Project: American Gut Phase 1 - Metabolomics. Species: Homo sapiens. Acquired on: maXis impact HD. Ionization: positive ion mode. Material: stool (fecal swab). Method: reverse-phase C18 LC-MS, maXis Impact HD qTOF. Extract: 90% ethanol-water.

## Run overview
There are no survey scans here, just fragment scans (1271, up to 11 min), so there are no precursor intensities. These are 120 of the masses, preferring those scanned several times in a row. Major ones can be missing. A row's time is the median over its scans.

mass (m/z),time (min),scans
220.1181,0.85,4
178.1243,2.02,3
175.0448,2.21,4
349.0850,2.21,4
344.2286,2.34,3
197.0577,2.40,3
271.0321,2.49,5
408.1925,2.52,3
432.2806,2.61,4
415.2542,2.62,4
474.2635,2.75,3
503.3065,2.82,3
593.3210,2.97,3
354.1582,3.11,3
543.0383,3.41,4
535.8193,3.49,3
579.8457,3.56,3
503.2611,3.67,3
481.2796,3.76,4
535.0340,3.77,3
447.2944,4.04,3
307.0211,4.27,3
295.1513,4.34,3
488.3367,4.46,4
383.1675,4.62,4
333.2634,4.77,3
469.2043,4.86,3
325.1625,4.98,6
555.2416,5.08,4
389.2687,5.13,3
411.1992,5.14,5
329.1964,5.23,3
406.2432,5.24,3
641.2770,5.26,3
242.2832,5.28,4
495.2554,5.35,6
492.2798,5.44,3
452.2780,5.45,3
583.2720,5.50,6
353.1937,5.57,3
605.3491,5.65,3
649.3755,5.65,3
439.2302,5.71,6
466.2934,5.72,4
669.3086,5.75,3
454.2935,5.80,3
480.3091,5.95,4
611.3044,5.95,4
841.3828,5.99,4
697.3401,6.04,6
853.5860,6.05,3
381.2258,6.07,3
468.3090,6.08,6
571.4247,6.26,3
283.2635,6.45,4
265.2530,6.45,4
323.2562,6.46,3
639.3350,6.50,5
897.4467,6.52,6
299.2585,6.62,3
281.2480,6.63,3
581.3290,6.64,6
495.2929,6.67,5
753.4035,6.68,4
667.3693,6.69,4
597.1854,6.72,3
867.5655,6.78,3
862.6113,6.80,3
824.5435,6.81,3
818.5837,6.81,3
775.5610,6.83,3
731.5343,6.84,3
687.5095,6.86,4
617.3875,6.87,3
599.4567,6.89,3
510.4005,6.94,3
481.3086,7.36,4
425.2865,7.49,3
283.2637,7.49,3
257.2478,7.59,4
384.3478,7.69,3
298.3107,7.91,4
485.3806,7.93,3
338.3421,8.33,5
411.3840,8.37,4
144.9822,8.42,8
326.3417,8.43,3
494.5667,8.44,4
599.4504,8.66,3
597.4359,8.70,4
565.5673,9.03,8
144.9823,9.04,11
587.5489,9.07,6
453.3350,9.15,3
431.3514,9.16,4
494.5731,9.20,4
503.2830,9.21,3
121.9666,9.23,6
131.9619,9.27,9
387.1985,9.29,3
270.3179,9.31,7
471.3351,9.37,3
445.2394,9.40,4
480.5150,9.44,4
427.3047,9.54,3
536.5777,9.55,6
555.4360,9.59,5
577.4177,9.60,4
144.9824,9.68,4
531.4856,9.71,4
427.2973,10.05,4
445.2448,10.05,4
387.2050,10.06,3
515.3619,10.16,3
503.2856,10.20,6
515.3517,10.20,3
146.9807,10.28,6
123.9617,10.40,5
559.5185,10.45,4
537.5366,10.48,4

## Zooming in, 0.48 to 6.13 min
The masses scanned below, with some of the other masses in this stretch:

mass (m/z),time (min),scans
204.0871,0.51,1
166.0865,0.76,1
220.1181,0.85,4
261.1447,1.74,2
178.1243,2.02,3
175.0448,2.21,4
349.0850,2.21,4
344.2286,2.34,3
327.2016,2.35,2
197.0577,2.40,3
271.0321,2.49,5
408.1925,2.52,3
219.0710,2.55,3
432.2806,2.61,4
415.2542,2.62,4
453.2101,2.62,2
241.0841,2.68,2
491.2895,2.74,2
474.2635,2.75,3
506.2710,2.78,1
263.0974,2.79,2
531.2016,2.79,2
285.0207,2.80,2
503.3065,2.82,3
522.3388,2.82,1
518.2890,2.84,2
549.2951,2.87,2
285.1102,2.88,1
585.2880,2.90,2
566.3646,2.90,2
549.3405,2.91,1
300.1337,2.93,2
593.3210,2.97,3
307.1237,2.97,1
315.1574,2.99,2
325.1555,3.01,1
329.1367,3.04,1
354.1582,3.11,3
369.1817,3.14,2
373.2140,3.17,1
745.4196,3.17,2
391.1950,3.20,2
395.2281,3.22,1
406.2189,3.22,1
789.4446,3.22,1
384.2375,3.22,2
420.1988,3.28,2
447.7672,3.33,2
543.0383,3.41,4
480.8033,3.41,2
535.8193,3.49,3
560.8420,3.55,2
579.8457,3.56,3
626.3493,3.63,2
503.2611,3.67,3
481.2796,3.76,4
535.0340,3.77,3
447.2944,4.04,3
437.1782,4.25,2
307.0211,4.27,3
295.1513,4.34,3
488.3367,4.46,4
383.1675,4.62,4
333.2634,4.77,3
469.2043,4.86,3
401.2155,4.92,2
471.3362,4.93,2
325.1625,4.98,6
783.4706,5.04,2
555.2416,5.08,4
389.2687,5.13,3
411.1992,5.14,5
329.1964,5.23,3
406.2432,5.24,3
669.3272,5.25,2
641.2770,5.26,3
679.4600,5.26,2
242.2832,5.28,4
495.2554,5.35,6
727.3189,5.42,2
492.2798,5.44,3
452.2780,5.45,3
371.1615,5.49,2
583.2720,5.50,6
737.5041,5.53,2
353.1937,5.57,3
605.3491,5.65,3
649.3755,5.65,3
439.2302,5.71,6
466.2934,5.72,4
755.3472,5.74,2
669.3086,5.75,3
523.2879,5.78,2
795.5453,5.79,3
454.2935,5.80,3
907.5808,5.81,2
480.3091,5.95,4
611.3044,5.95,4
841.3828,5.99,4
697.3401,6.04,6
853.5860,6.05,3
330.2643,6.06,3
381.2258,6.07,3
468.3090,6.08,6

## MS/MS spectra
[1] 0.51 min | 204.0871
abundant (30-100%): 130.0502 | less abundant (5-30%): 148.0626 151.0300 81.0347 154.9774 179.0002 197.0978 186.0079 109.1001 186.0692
The ion is C8H14NO5+.
Peaks: 130.0502: C5H8NO3+

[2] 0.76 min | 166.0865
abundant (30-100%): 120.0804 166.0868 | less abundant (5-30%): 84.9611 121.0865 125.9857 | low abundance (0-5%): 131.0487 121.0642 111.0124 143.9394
Phenylalanine, NC(Cc1ccccc1)C(=O)O; C9H11NO2, [M+H]+. No standard was run. Likely class: Carboxylic acids and derivatives.
Peaks: 166.0868: precursor | 120.0804: C8H10N+ phenylalanine immonium
Chance of each structure for C9H11NO2 [M+H]+: 0.91 Phenylalanine, NC(Cc1ccccc1)C(=O)O | 0.09 not listed

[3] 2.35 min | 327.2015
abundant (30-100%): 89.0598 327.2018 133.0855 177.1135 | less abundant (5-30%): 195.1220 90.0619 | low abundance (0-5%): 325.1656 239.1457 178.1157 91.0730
heptaethylene glycol, OCCOCCOCCOCCOCCOCCOCCO; C14H30O8, [M+H]+. No standard was run. A better scan would help confirm this.
Peaks: 327.2018: precursor | 195.1220: C8H19O5+ (piece *OCCOCCOCCOCCO) | 133.0855: C6H13O3+ (piece *CCOCCOCCO) | 89.0598: C4H9O2+ (piece *CCOCCO)
Chance of each structure for C14H30O8 [M+H]+: 0.93 heptaethylene glycol, OCCOCCOCCOCCOCCOCCOCCO | 0.07 not listed

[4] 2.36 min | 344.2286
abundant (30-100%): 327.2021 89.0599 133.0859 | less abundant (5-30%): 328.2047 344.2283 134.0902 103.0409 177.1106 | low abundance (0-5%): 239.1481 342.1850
Appears at about the same time as scan 3, and together they fit one molecule, C14H30O8, as [M+H]+ there and [M+NH4]+ here. heptaethylene glycol, OCCOCCOCCOCCOCCOCCOCCO; C14H30O8, [M+NH4]+. No standard was run. Likely class: Organooxygen compounds.
Peaks: 344.2283: precursor | 327.2021: C14H31O8+ | 239.1481: C10H23O6+ (piece *OCCOCCOCCOCCOCCO) | 133.0859: C6H13O3+ (piece *CCOCCOCCO) | 89.0599: C4H9O2+ (piece *CCOCCO)
Chance of each structure for C14H30O8 [M+NH4]+: 0.96 heptaethylene glycol, OCCOCCOCCOCCOCCOCCOCCO | 0.04 not listed

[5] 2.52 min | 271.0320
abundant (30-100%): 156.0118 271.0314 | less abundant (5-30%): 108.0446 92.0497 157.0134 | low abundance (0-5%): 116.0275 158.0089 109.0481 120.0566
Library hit: sulfamethizole; C9H10N4O2S2; [M+H]+; Cc1nnc(NS(=O)(=O)c2ccc(N)cc2)s1. Class: Benzene and substituted derivatives.
Peaks: 271.0314: precursor | 158.0089: C6H8NS2+ | 156.0118: C6H6NO2S+ (piece *S(=O)(=O)c1ccc(N)cc1) | 116.0275: C3H6N3S+ | 108.0446: C6H6NO+ | 92.0497: C6H6N+ (piece *c1ccc(N)cc1)

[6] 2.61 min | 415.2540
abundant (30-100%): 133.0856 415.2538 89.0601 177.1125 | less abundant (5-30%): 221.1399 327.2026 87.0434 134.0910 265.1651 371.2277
[M+H]+ of Nonaethylene glycol (C18H38O10); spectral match. OCCOCCOCCOCCOCCOCCOCCOCCOCCO. Belongs to Organic oxygen compounds / Organooxygen compounds.
Peaks: 415.2538: precursor | 371.2277: C16H35O9+ | 327.2026: C14H31O8+ (piece *OCCOCCOCCOCCOCCOCCOCCO) | 265.1651: C12H25O6+ (piece *CCOCCOCCOCCOCCOCCO) | 177.1125: C8H17O4+ (piece *CCOCCOCCOCCO) | 133.0856: C6H13O3+ (piece *CCOCCOCCO) | 89.0601: C4H9O2+ (piece *CCOCCO) | 87.0434: C4H7O2+

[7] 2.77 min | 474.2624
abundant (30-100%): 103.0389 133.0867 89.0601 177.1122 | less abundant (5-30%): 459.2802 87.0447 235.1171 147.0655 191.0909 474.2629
By mass alone: 103.0389 C4H7O3+, 89.0601 C4H9O2+, 87.0447 C4H7O2+. Commonly read as 89.0601 (polyethylene glycol unit), though other structures fit.

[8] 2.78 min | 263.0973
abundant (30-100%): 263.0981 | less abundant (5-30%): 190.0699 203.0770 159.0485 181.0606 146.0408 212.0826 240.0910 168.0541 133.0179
Mass differences fit C2H4O2 to 203.0770.

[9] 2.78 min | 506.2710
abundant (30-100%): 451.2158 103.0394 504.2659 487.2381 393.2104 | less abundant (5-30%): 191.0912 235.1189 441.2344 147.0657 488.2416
By mass alone: 103.0394 C4H7O3+.

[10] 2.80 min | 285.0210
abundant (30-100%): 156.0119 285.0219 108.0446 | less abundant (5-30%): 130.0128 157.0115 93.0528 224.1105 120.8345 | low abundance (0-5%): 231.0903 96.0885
Tentatively Sulfaclozine, Nc1ccc(S(=O)(=O)Nc2cncc(Cl)n2)cc1 or a related isomer (C10H9ClN4O2S, [M+H]+). Likely class: Benzene and substituted derivatives. A better scan would help confirm this.
Peaks: 285.0219: precursor | 156.0119: C6H6NO2S+ | 108.0446: C6H6NO+

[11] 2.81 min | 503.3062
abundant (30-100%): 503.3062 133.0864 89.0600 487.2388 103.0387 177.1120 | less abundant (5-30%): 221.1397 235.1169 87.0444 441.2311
The ion is C22H47O12+. Likely class: Organooxygen compounds.
Peaks: 503.3062: precursor | 441.2311: C19H37O11+ | 235.1169: C10H19O6+ | 177.1120: C8H17O4+ | 133.0864: C6H13O3+ | 103.0387: C4H7O3+ | 89.0600: C4H9O2+ | 87.0444: C4H7O2+

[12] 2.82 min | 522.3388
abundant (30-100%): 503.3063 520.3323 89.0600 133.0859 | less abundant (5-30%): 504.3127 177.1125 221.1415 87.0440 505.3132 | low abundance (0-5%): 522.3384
By mass alone: 133.0859 C6H13O3+, 89.0600 C4H9O2+, 87.0440 C4H7O2+. Commonly read as 133.0859 (polyethylene glycol unit), 89.0600 (polyethylene glycol unit), though other structures fit.

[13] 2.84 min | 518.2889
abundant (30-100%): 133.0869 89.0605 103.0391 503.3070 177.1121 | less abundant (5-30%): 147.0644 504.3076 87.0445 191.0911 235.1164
By mass alone: 103.0391 C4H7O3+, 89.0605 C4H9O2+, 87.0445 C4H7O2+. Commonly read as 89.0605 (polyethylene glycol unit), though other structures fit.

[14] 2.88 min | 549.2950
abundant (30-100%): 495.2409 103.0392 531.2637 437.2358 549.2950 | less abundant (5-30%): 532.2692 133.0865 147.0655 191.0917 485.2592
By mass alone: 133.0865 C6H13O3+, 103.0392 C4H7O3+. Commonly read as 133.0865 (polyethylene glycol unit), though other structures fit.

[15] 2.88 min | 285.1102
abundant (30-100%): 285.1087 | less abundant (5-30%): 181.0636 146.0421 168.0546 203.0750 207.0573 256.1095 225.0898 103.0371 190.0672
Best ion formula, uncertain: C15H18NaO4+. A better scan would help confirm this.

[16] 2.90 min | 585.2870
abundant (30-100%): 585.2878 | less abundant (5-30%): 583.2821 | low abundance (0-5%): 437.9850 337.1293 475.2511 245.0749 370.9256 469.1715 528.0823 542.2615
Best ion formula, uncertain: C24H50KO13+. A better scan would help confirm this.

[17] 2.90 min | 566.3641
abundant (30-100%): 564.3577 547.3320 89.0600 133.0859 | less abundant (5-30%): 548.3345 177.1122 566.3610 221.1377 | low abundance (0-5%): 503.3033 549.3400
By mass alone: 133.0859 C6H13O3+, 89.0600 C4H9O2+. Commonly read as 133.0859 (polyethylene glycol unit), 89.0600 (polyethylene glycol unit), though other structures fit.

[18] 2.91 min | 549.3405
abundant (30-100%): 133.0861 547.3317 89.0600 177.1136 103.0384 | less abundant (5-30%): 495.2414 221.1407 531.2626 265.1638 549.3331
By mass alone: 133.0861 C6H13O3+, 103.0384 C4H7O3+, 89.0600 C4H9O2+. Commonly read as 133.0861 (polyethylene glycol unit), 89.0600 (polyethylene glycol unit), though other structures fit.

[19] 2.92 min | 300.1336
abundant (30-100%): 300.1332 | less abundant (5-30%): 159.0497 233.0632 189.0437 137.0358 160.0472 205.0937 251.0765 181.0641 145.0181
Best ion formula, uncertain: C11H19ClN7O+. A better scan would help confirm this.

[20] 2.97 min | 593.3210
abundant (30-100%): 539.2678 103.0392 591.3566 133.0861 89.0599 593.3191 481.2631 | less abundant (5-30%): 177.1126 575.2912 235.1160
By mass alone: 133.0861 C6H13O3+, 103.0392 C4H7O3+, 89.0599 C4H9O2+. Commonly read as 133.0861 (polyethylene glycol unit), 89.0599 (polyethylene glycol unit), though other structures fit.

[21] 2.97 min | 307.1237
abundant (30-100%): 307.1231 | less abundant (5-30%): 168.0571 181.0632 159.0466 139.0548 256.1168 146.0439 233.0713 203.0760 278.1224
By mass alone: 139.0548 C11H7+.

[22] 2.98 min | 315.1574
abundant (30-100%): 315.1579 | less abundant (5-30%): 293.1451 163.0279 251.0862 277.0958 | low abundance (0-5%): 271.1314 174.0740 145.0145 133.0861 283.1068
Best ion formula, uncertain: C19H23O4+. A better scan would help confirm this.

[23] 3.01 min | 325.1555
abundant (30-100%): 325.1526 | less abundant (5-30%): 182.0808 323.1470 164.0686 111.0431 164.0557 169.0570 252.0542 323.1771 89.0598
Best ion formula, uncertain: C19H21N2O3+. A better scan would help confirm this.

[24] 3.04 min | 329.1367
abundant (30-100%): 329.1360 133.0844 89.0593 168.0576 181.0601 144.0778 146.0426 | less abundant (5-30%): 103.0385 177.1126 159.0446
By mass alone: 103.0385 C4H7O3+, 89.0593 C4H9O2+. Commonly read as 89.0593 (polyethylene glycol unit), though other structures fit.

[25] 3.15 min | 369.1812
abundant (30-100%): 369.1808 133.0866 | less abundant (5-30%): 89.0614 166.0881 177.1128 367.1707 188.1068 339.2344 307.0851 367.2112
Best ion formula, uncertain: C21H25N2O4+. A better scan would help confirm this.

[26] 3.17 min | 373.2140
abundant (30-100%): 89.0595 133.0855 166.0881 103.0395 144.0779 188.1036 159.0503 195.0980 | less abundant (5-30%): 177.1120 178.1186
By mass alone: 103.0395 C4H7O3+, 89.0595 C4H9O2+. Commonly read as 89.0595 (polyethylene glycol unit), though other structures fit.

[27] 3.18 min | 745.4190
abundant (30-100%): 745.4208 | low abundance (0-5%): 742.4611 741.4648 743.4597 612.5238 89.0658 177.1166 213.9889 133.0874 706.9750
Best ion formula, uncertain: C32H66NaO17+. A better scan would help confirm this.

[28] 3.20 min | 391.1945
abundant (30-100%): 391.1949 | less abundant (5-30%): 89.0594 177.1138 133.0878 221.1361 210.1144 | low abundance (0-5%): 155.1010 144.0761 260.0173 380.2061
Best ion formula, uncertain: C16H32NaO9+. Another ion of the same compound would help confirm this.

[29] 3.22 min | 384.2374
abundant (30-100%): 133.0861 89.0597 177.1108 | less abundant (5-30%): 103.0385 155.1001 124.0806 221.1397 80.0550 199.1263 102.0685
Best ion formula, uncertain: C20H34NO6+. The call may need more than this one scan.
Peaks: 221.1397: C13H19NO2+• | 177.1108: C8H17O4+ | 133.0861: C6H13O3+ | 103.0385: C4H7O3+ | 89.0597: C4H9O2+

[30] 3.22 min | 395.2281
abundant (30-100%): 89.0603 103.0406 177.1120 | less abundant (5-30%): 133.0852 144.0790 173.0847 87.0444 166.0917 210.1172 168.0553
Best ion formula, uncertain: C18H35O9+. Another ion of the same compound would help confirm this.

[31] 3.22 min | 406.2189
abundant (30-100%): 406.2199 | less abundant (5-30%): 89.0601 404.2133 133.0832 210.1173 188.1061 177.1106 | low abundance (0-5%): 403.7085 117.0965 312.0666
Best ion formula, uncertain: C20H33NNaO6+. Another ion of the same compound would help confirm this.

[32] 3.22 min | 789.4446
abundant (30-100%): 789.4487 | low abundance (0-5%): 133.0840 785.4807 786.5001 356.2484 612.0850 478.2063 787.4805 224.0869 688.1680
Best ion formula, uncertain: C34H70NaO18+. Another ion of the same compound would help confirm this.

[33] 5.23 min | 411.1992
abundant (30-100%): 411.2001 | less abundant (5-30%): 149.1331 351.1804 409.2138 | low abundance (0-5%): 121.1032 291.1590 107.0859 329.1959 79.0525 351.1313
Likely formula C19H32O8 ([M+Na]+, ion C19H32NaO8+). Likely class: Carboxylic acids and derivatives.
Peaks: 411.2001: precursor | 351.1804: C19H27O6+ | 329.1959: C17H29O6+ | 291.1590: C17H23O4+ | 149.1331: C11H17+ | 107.0859: C8H11+

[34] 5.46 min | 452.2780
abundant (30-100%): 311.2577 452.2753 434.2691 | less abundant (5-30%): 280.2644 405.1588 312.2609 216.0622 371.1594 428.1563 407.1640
lysophosphatidylethanolamine; LPE 16:1; C21H42NO7P; [M+H]+.
Peaks: 452.2753: precursor | 311.2577: C19H35O3+ | 280.2644: C18H34NO+ | 216.0622: C5H15NO6P+

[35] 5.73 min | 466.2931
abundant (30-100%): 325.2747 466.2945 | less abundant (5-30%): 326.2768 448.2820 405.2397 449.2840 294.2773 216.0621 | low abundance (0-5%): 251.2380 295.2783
Lipid: LPE 17:1 (C22H44NO7P, [M+H]+). The chain is known only by its carbons and double bonds.
Peaks: 466.2945: precursor | 448.2820: C22H43NO6P+ | 405.2397: C20H38O6P+ | 325.2747: C20H37O3+ | 294.2773: C19H36NO+ | 251.2380: C17H31O+ | 216.0621: C5H15NO6P+

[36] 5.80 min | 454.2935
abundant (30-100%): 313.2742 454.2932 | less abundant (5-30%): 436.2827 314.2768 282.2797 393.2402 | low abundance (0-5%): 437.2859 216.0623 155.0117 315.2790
Level 3: LPE 16:0 | C21H44NO7P | [M+H]+. Branching and the place of the chain on the backbone are not determined.
Peaks: 454.2932: precursor | 436.2827: C21H43NO6P+ | 393.2402: C19H38O6P+ | 313.2742: C19H37O3+ | 282.2797: C18H36NO+ | 216.0623: C5H15NO6P+

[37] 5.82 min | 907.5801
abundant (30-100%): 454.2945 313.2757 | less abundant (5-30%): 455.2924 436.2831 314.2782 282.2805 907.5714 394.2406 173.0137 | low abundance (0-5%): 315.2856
Elutes with scan 36, and together they fit one molecule, C21H44NO7P, as [M+H]+ there and [2M+H]+ here. So this ion is probably C42H89N2O14P2+.

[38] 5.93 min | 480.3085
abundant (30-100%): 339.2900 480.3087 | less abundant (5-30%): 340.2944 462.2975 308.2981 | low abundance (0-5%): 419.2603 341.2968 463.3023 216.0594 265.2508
[M+H]+ of LPE 18:1, C23H46NO7P (rule-based lipid annotation).
Peaks: 480.3087: precursor | 462.2975: C23H45NO6P+ | 339.2900: C21H39O3+

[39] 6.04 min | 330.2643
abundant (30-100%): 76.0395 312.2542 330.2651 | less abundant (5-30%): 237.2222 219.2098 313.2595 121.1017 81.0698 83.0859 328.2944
Formula C18H35NO4, ion [M+H]+. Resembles 3-hydroxyhexadecanoyl glycine (OC(=O)CNC(=O)CC(O)CCCCCCCCCCCCC) but not peak for peak; possibly an isomer. The spectrum does not place double bonds or branches. Belongs to Carboxylic acids and derivatives.
Peaks: 330.2651: precursor | 312.2542: C18H34NO3+ | 237.2222: C16H29O+ | 219.2098: C16H27+ | 121.1017: C9H13+ | 83.0859: C6H11+ | 81.0698: C6H9+ | 76.0395: C2H6NO2+

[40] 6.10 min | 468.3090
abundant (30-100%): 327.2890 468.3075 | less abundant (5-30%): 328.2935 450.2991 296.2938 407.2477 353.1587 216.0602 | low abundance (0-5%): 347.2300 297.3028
Fragments are those of a lysophosphatidylethanolamine. Mass fits LPE 17:0, C22H46NO7P, as [M+H]+.
Peaks: 468.3075: precursor | 450.2991: C22H45NO6P+ | 327.2890: C20H39O3+ | 296.2938: C19H38NO+

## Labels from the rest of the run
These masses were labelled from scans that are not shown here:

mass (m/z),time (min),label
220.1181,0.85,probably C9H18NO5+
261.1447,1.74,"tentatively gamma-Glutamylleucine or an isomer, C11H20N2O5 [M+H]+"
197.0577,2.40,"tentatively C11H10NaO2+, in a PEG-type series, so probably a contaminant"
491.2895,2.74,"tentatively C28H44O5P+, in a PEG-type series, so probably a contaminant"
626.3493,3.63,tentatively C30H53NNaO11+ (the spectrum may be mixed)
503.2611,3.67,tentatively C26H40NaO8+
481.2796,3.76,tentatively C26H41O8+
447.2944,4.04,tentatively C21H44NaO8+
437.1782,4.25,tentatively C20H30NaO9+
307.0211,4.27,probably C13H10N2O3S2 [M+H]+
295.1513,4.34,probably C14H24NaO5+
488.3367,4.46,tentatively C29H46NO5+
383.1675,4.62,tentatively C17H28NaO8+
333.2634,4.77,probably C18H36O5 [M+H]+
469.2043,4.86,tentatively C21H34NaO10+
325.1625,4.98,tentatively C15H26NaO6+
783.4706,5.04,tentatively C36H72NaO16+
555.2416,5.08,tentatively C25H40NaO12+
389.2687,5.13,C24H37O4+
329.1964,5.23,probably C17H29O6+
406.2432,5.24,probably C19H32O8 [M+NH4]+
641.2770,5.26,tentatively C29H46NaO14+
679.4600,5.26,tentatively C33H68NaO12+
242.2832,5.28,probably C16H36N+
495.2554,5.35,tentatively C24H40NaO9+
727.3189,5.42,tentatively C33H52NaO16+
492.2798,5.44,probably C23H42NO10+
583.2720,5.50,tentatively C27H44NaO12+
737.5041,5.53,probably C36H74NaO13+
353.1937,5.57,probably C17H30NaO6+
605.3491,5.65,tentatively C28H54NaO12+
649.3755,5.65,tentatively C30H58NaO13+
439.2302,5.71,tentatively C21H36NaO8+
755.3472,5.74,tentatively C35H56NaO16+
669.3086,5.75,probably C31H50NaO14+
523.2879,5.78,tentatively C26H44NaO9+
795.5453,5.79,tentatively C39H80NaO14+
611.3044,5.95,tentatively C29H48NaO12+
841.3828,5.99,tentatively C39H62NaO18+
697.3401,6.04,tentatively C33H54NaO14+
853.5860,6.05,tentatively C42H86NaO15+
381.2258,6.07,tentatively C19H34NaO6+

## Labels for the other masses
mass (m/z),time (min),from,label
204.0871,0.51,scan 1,C8H14NO5+
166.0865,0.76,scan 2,"Phenylalanine, C9H11NO2 [M+H]+"
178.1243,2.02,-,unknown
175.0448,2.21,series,"likely a PEG-type polymer or detergent, one of a series with steps of C2H4O"
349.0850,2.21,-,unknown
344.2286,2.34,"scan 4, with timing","probably [M+NH4]+ of the molecule that gives 327.2016 (likely heptaethylene glycol), usually a lab contaminant"
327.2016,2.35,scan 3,"likely heptaethylene glycol, C14H30O8 [M+H]+, usually a lab contaminant"
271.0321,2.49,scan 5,"putatively sulfamethizole, C9H10N4O2S2 [M+H]+, often an added standard"
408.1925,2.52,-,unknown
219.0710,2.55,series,"likely a PEG-type polymer or detergent, one of a series with steps of C2H4O"
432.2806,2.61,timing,"probably [M+NH4]+ of the molecule that gives 415.2542 (putatively Nonaethylene glycol), usually a lab contaminant"
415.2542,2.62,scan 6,"putatively Nonaethylene glycol, C18H38O10 [M+H]+, usually a lab contaminant"
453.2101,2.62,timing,"probably [M+K]+ of the molecule that gives 415.2542 (putatively Nonaethylene glycol), usually a lab contaminant"
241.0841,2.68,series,"likely a PEG-type polymer or detergent, one of a series with steps of C2H4O"
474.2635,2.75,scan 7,unknown
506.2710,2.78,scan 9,unknown
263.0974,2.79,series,"likely a PEG-type polymer or detergent, one of a series with steps of C2H4O"
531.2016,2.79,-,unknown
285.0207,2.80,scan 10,"tentatively Sulfaclozine or an isomer, C10H9ClN4O2S [M+H]+, often an added standard"
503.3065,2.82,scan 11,C22H47O12+
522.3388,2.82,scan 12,unknown
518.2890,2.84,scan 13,unknown
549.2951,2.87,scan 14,unknown
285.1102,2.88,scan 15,"tentatively C15H18NaO4+, in a PEG-type series, so probably a contaminant"
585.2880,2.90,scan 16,"tentatively C24H50KO13+, in a PEG-type series, so probably a contaminant"
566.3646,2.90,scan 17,unknown
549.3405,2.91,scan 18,unknown
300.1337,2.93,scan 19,tentatively C11H19ClN7O+
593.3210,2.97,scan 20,unknown
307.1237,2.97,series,"likely a PEG-type polymer or detergent, one of a series with steps of C2H4O"
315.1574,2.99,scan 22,tentatively C19H23O4+
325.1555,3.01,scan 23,tentatively C19H21N2O3+
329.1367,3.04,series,"likely a PEG-type polymer or detergent, one of a series with steps of C2H4O"
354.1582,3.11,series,"likely a PEG-type polymer or detergent, one of a series with steps of C2H4O"
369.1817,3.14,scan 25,tentatively C21H25N2O4+
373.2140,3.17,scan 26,unknown
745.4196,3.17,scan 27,tentatively C32H66NaO17+
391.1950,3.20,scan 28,tentatively C16H32NaO9+
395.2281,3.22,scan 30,tentatively C18H35O9+
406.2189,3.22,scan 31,tentatively C20H33NNaO6+
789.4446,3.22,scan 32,tentatively C34H70NaO18+
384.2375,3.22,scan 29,tentatively C20H34NO6+
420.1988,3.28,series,"likely a PEG-type polymer or detergent, one of a series with steps of C2H4O"
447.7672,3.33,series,"likely a PEG-type polymer or detergent, one of a series with steps of C2H4O"
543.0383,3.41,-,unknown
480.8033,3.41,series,"likely a PEG-type polymer or detergent, one of a series with steps of C2H4O"
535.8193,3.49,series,"likely a PEG-type polymer or detergent, one of a series with steps of C2H4O"
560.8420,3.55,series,"likely a PEG-type polymer or detergent, one of a series with steps of C2H4O"
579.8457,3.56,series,"likely a PEG-type polymer or detergent, one of a series with steps of C2H4O"
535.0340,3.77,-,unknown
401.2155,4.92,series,"likely a PEG-type polymer or detergent, one of a series with steps of C2H4O"
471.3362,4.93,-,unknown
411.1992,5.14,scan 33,probably C19H32O8 [M+Na]+
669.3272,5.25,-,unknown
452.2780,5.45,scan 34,"LPE 16:1, C21H42NO7P [M+H]+"
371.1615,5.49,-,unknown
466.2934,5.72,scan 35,"LPE 17:1, C22H44NO7P [M+H]+"
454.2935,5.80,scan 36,"LPE 16:0, C21H44NO7P [M+H]+"
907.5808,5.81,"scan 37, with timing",probably [2M+H]+ of the molecule that gives 454.2935 (LPE 16:0)
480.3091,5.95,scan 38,"LPE 18:1, C23H46NO7P [M+H]+"
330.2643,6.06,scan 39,"tentatively 3-hydroxyhexadecanoyl glycine or an isomer, C18H35NO4 [M+H]+"
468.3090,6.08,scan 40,"LPE 17:0, C22H46NO7P [M+H]+"

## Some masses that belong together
- At 2.35 min, 2 masses probably come from one molecule, likely heptaethylene glycol (C14H30O8), usually a lab contaminant: 327.2016 [M+H]+ and 344.2286 [M+NH4]+.
- At 2.62 min, 3 masses probably come from one molecule, putatively Nonaethylene glycol (C18H38O10), usually a lab contaminant: 415.2542 [M+H]+, 432.2806 [M+NH4]+ and 453.2101 [M+K]+.
- At 5.80 min, 2 masses probably come from one molecule, LPE 16:0 (C21H44NO7P): 454.2935 [M+H]+ and 907.5808 [2M+H]+.